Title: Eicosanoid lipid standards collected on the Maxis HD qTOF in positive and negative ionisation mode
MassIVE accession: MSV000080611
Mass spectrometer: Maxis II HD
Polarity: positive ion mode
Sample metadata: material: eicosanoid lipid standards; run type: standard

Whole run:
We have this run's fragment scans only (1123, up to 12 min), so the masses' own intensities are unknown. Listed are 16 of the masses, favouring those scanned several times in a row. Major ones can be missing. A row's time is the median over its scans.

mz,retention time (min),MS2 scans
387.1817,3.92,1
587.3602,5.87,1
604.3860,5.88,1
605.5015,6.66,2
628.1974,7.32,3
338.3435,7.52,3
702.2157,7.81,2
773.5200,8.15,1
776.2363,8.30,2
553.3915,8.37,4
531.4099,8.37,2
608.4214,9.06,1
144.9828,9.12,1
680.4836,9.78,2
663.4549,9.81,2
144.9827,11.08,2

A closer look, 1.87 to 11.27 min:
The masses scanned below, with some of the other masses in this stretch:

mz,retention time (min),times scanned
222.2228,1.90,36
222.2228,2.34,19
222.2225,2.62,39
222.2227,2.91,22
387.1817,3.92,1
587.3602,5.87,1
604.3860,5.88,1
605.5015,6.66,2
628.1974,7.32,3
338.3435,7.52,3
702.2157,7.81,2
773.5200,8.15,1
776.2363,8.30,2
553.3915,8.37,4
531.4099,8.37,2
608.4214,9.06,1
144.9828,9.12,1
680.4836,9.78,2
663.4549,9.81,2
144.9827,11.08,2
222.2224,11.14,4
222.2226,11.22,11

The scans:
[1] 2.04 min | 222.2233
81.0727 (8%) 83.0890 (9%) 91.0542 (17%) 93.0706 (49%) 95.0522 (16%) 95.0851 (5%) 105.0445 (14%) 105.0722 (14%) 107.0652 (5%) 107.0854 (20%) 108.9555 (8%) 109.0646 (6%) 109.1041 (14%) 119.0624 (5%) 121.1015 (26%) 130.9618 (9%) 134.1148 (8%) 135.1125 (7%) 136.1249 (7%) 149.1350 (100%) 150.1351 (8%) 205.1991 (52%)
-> Ion formula C15H28N+; adduct and structure open. A better scan would help confirm this.
Assigned peaks: 91.0542 C7H7+; 93.0706 C7H9+; 95.0851 C7H11+; 105.0722 C8H9+; 107.0854 C8H11+; 121.1015 C9H13+; 149.1350 C11H17+

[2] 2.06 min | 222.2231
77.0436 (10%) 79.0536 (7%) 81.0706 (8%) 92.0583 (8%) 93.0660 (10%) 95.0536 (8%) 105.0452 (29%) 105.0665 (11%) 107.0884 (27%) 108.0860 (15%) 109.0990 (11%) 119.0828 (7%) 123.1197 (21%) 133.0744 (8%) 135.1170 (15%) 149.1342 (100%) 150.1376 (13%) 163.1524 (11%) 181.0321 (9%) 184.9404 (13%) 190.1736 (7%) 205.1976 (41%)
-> Ion formula C15H28N+; adduct and structure open. A better scan would help confirm this. Some main peaks are unassigned, so the spectrum may be mixed.

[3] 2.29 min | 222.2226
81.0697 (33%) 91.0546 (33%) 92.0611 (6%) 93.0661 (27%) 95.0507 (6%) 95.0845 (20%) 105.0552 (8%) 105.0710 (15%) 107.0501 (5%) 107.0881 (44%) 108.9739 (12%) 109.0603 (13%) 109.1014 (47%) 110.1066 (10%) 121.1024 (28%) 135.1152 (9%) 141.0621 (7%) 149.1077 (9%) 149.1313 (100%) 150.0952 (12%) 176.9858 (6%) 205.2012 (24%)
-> Ion formula C15H28N+; adduct and structure open. A better scan would help confirm this.

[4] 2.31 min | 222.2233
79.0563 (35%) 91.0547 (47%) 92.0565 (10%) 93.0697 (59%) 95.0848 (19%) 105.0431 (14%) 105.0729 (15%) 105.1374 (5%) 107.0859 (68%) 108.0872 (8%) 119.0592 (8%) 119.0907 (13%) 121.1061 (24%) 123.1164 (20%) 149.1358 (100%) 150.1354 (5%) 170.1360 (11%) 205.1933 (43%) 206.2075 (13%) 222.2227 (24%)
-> Ion formula C15H28N+; adduct and structure open. A better scan would help confirm this.
Assigned peaks: 79.0563 C6H7+; 91.0547 C7H7+; 93.0697 C7H9+; 95.0848 C7H11+; 107.0859 C8H11+; 123.1164 C9H15+; 222.2227 precursor

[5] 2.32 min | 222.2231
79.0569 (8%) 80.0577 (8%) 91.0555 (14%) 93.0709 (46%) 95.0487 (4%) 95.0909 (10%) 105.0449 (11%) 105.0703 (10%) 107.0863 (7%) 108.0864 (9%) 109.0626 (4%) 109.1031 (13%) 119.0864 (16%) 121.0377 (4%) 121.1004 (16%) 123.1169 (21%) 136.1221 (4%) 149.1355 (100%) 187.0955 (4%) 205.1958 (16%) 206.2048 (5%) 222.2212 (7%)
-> Ion formula C15H28N+; adduct and structure open.
Assigned peaks: 91.0555 C7H7+; 93.0709 C7H9+; 105.0703 C8H9+; 107.0863 C8H11+; 109.1031 C8H13+; 119.0864 C9H11+; 121.1004 C9H13+; 123.1169 C9H15+; 205.1958 C15H25+; 222.2212 precursor

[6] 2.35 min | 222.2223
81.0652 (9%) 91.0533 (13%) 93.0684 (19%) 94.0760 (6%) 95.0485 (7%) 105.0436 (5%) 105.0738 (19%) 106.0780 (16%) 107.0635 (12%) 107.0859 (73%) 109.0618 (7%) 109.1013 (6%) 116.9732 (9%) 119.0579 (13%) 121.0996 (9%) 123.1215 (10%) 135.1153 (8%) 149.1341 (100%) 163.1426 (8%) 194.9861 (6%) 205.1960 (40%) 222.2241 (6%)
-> Ion formula C15H28N+; adduct and structure open. A better scan would help confirm this.
Assigned peaks: 91.0533 C7H7+; 107.0859 C8H11+; 109.1013 C8H13+; 149.1341 C11H17+; 205.1960 C15H25+; 222.2241 precursor

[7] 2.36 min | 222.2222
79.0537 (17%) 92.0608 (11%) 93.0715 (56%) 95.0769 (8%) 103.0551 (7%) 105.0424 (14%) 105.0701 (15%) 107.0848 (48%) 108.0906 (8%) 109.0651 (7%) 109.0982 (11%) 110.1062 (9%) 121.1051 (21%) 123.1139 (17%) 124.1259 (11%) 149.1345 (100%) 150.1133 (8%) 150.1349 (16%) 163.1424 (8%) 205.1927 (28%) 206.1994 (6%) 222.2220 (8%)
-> Ion formula C15H28N+; adduct and structure open. A better scan would help confirm this.
Assigned peaks: 79.0537 C6H7+; 93.0715 C7H9+; 105.0701 C8H9+; 107.0848 C8H11+; 149.1345 C11H17+; 222.2220 precursor

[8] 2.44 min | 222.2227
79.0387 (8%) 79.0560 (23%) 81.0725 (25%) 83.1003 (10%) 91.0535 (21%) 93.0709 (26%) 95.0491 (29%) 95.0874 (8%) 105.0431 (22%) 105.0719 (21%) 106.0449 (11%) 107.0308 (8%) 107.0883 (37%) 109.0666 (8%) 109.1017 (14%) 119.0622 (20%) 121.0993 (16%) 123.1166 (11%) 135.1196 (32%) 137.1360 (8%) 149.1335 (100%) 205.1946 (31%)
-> Ion formula C15H28N+; adduct and structure open. A better scan would help confirm this.
Assigned peaks: 79.0560 C6H7+; 91.0535 C7H7+; 93.0709 C7H9+; 95.0874 C7H11+; 105.0719 C8H9+; 109.1017 C8H13+; 123.1166 C9H15+; 149.1335 C11H17+; 205.1946 C15H25+

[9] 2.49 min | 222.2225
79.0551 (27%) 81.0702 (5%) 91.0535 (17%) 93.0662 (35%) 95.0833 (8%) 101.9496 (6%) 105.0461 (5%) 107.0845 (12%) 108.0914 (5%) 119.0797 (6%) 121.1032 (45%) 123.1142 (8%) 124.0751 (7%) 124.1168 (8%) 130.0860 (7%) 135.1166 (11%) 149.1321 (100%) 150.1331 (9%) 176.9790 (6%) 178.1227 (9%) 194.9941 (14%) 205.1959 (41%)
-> Ion formula C15H28N+; adduct and structure open. A better scan would help confirm this.
Assigned peaks: 79.0551 C6H7+; 81.0702 C6H9+; 91.0535 C7H7+; 121.1032 C9H13+; 135.1166 C10H15+; 149.1321 C11H17+; 205.1959 C15H25+

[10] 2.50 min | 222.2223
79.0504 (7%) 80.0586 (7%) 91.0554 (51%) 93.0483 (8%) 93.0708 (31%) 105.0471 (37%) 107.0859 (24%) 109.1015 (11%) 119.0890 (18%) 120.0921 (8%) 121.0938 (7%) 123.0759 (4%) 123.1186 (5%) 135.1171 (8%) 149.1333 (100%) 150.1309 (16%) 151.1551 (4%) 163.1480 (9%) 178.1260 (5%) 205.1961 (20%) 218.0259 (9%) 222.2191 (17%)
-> Ion formula C15H28N+; adduct and structure open. A better scan would help confirm this.
Assigned peaks: 91.0554 C7H7+; 93.0708 C7H9+; 107.0859 C8H11+; 109.1015 C8H13+; 123.1186 C9H15+; 135.1171 C10H15+; 149.1333 C11H17+; 163.1480 C12H19+; 205.1961 C15H25+

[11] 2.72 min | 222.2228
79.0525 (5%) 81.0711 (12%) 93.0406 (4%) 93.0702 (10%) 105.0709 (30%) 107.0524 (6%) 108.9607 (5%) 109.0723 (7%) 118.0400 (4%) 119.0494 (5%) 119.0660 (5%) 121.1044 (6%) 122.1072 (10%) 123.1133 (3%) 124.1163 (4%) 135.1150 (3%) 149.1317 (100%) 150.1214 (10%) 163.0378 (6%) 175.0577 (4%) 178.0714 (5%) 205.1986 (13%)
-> Ion formula C15H28N+; adduct and structure open. A better scan would help confirm this.
Assigned peaks: 81.0711 C6H9+; 93.0702 C7H9+; 105.0709 C8H9+; 149.1317 C11H17+; 205.1986 C15H25+

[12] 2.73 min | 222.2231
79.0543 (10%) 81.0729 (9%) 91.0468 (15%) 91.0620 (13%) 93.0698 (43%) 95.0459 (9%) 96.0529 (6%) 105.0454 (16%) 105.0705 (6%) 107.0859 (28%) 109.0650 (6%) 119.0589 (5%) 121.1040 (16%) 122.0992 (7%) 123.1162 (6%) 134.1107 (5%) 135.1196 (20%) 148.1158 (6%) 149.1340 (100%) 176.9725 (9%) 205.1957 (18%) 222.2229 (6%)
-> Ion formula C15H28N+; adduct and structure open. A better scan would help confirm this.
Assigned peaks: 79.0543 C6H7+; 93.0698 C7H9+; 105.0705 C8H9+; 107.0859 C8H11+; 123.1162 C9H15+; 149.1340 C11H17+; 205.1957 C15H25+; 222.2229 precursor

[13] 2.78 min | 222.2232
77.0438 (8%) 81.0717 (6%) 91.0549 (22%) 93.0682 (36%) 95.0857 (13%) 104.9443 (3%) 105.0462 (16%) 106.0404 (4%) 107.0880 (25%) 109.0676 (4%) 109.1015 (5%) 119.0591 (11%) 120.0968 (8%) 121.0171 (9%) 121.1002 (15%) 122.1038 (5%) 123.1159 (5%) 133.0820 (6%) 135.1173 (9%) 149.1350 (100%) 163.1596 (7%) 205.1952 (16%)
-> Ion formula C15H28N+; adduct and structure open. A better scan would help confirm this.
Assigned peaks: 81.0717 C6H9+; 91.0549 C7H7+; 95.0857 C7H11+; 109.1015 C8H13+; 135.1173 C10H15+; 149.1350 C11H17+; 205.1952 C15H25+

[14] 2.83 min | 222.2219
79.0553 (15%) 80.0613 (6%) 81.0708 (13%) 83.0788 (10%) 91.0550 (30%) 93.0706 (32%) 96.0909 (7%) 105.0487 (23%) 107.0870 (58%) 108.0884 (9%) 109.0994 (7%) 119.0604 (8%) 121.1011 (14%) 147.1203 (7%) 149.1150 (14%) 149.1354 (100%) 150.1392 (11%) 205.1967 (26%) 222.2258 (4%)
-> Ion formula C15H28N+; adduct and structure open. A better scan would help confirm this.
Assigned peaks: 79.0553 C6H7+; 81.0708 C6H9+; 91.0550 C7H7+; 93.0706 C7H9+; 107.0870 C8H11+; 121.1011 C9H13+; 205.1967 C15H25+

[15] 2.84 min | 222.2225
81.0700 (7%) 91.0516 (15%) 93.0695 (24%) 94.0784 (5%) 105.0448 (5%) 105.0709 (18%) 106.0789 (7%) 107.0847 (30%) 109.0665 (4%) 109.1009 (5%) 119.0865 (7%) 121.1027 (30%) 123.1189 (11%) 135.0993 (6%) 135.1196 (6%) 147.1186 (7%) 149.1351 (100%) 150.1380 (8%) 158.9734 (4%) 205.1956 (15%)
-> Ion formula C15H28N+; adduct and structure open.
Assigned peaks: 81.0700 C6H9+; 93.0695 C7H9+; 105.0709 C8H9+; 107.0847 C8H11+; 109.1009 C8H13+; 119.0865 C9H11+; 121.1027 C9H13+; 123.1189 C9H15+; 205.1956 C15H25+

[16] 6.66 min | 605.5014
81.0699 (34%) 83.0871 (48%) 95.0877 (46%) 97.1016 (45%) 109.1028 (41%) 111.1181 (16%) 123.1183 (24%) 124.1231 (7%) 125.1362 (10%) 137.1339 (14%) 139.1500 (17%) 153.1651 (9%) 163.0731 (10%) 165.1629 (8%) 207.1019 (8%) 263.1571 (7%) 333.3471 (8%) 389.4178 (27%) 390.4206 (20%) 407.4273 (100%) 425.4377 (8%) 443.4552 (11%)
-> [M+H]+ of C34H68O8; a weak lead is CC(O)CCCCCCCCCCCCCCCCCCCCCCCC(O)CCOC1OC(CO)C(O)C(O)C1O or something close to it. Likely class: Fatty Acyls.
Assigned peaks: 81.0699 C6H9+; 83.0871 C6H11+; 95.0877 C7H11+; 97.1016 C7H13+; 109.1028 C8H13+; 111.1181 C8H15+; 123.1183 C9H15+; 137.1339 C10H17+; 139.1500 C10H19+; 153.1651 C11H21+; 207.1019 C12H15O3+; 407.4273 C28H55O+; 425.4377 C28H57O2+

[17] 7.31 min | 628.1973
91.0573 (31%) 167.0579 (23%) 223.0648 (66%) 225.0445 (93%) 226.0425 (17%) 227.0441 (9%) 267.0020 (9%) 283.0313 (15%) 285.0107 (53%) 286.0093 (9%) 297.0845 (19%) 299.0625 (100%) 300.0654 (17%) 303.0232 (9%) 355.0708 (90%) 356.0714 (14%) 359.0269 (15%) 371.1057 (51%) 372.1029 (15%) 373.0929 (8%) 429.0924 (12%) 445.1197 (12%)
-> Reads as siloxane background ion.

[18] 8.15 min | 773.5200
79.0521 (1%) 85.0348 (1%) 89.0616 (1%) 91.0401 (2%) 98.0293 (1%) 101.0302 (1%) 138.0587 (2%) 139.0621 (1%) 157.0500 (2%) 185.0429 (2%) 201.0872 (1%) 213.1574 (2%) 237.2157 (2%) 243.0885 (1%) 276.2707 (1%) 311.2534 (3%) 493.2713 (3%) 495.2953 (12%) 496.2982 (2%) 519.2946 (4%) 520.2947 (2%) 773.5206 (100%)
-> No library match. Formula: undetermined. Small ions: 89.0616 C4H9O2+.

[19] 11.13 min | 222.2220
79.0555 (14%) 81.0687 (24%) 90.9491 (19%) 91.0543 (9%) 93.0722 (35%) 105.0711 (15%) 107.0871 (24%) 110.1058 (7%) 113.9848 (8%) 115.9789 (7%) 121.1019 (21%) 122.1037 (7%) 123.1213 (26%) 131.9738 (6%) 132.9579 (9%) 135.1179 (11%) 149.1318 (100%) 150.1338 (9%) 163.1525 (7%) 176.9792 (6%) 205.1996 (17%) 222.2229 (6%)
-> Ion formula C15H28N+; adduct and structure open.
Assigned peaks: 79.0555 C6H7+; 81.0687 C6H9+; 91.0543 C7H7+; 93.0722 C7H9+; 105.0711 C8H9+; 107.0871 C8H11+; 121.1019 C9H13+; 135.1179 C10H15+; 149.1318 C11H17+; 222.2229 precursor

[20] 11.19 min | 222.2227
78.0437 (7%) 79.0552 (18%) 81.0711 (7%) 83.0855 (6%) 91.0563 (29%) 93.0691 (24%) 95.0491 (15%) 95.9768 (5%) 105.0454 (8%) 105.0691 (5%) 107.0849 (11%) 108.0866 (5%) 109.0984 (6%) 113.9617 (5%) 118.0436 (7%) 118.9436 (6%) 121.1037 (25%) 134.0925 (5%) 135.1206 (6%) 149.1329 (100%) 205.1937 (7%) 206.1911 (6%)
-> Ion formula C15H28N+; adduct and structure open.
Assigned peaks: 79.0552 C6H7+; 81.0711 C6H9+; 83.0855 C6H11+; 91.0563 C7H7+; 93.0691 C7H9+; 105.0691 C8H9+; 107.0849 C8H11+; 149.1329 C11H17+; 206.1911 C14H24N+

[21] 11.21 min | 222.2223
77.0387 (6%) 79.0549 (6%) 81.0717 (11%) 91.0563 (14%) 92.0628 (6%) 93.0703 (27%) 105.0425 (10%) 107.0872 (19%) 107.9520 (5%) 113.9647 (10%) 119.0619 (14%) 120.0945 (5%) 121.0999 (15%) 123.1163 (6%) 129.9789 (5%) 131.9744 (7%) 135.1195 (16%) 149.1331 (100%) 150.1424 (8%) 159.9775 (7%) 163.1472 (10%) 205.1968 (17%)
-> Ion formula C15H28N+; adduct and structure open.
Assigned peaks: 77.0387 C6H5+; 79.0549 C6H7+; 81.0717 C6H9+; 91.0563 C7H7+; 93.0703 C7H9+; 107.0872 C8H11+; 123.1163 C9H15+; 149.1331 C11H17+; 205.1968 C15H25+

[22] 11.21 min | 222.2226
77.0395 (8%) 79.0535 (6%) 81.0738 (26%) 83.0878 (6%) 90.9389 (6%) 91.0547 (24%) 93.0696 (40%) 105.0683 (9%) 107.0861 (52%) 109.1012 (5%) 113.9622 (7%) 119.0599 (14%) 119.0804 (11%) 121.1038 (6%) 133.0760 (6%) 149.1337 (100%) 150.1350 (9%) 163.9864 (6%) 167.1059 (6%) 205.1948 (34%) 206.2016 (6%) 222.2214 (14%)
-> Ion formula C15H28N+; adduct and structure open.
Assigned peaks: 77.0395 C6H5+; 79.0535 C6H7+; 91.0547 C7H7+; 93.0696 C7H9+; 107.0861 C8H11+; 109.1012 C8H13+; 149.1337 C11H17+; 205.1948 C15H25+; 222.2214 precursor

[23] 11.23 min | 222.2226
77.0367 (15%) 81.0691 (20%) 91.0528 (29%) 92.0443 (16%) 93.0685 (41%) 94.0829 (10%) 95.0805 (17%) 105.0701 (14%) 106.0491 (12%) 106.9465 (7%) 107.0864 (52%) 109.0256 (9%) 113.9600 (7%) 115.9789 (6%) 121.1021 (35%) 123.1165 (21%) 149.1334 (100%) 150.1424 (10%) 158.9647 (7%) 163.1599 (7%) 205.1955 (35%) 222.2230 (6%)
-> Ion formula C15H28N+; adduct and structure open.
Assigned peaks: 81.0691 C6H9+; 105.0701 C8H9+; 107.0864 C8H11+; 121.1021 C9H13+; 123.1165 C9H15+; 149.1334 C11H17+; 205.1955 C15H25+; 222.2230 precursor

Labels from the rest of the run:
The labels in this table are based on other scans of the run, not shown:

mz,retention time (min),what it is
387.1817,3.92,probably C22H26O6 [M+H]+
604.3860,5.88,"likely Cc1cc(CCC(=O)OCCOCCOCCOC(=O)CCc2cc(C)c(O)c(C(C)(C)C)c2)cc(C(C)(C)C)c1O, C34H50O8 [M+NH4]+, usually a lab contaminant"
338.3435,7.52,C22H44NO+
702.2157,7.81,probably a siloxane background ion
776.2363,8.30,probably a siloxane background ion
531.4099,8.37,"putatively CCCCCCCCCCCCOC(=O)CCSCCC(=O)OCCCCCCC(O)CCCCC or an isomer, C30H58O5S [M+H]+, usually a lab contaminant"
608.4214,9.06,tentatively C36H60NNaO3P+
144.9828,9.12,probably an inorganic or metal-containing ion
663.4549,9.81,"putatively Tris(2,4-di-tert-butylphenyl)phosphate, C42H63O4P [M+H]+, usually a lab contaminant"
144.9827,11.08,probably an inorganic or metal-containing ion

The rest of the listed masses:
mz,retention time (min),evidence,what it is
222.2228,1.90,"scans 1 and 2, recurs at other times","probably C15H28N+ (perhaps background, or a peak's tail)"
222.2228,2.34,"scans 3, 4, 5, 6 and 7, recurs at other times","probably C15H28N+ (perhaps background, or a peak's tail)"
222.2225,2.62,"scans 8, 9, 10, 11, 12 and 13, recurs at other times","probably C15H28N+ (perhaps background, or a peak's tail)"
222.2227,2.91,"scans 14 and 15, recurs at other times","probably C15H28N+ (perhaps background, or a peak's tail)"
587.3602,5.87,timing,"probably [M+H]+ of the molecule that gives 604.3860 (C34H50O8), usually a lab contaminant"
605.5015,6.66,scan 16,"tentatively CC(O)CCCCCCCCCCCCCCCCCCCCCCCC(O)CCOC1OC(CO)C(O)C(O)C1O or an isomer, C34H68O8 [M+H]+"
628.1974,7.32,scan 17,probably a siloxane background ion
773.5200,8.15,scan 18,unknown
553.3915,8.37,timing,"probably [M+Na]+ of the molecule that gives 531.4099 (putatively CCCCCCCCCCCCOC(=O)CCSCCC(=O)OCCCCCCC(O)CCCCC or an isomer), usually a lab contaminant"
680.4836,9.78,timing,"probably [M+NH4]+ of the molecule that gives 663.4549 (putatively Tris(2,4-di-tert-butylphenyl)phosphate), usually a lab contaminant"
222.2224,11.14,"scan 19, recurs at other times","C15H28N+ (perhaps background, or a peak's tail)"
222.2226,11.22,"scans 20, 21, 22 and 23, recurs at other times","C15H28N+ (perhaps background, or a peak's tail)"

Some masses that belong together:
- At 5.88 min, 2 masses probably come from one molecule, likely Cc1cc(CCC(=O)OCCOCCOCCOC(=O)CCc2cc(C)c(O)c(C(C)(C)C)c2)cc(C(C)(C)C)c1O (C34H50O8), usually a lab contaminant: 604.3860 [M+NH4]+ and 587.3602 [M+H]+.
- At 8.37 min, 2 masses probably come from one molecule, putatively CCCCCCCCCCCCOC(=O)CCSCCC(=O)OCCCCCCC(O)CCCCC or an isomer (C30H58O5S), usually a lab contaminant: 531.4099 [M+H]+ and 553.3915 [M+Na]+.
- At 9.81 min, 2 masses probably come from one molecule, putatively Tris(2,4-di-tert-butylphenyl)phosphate (C42H63O4P), usually a lab contaminant: 663.4549 [M+H]+ and 680.4836 [M+NH4]+.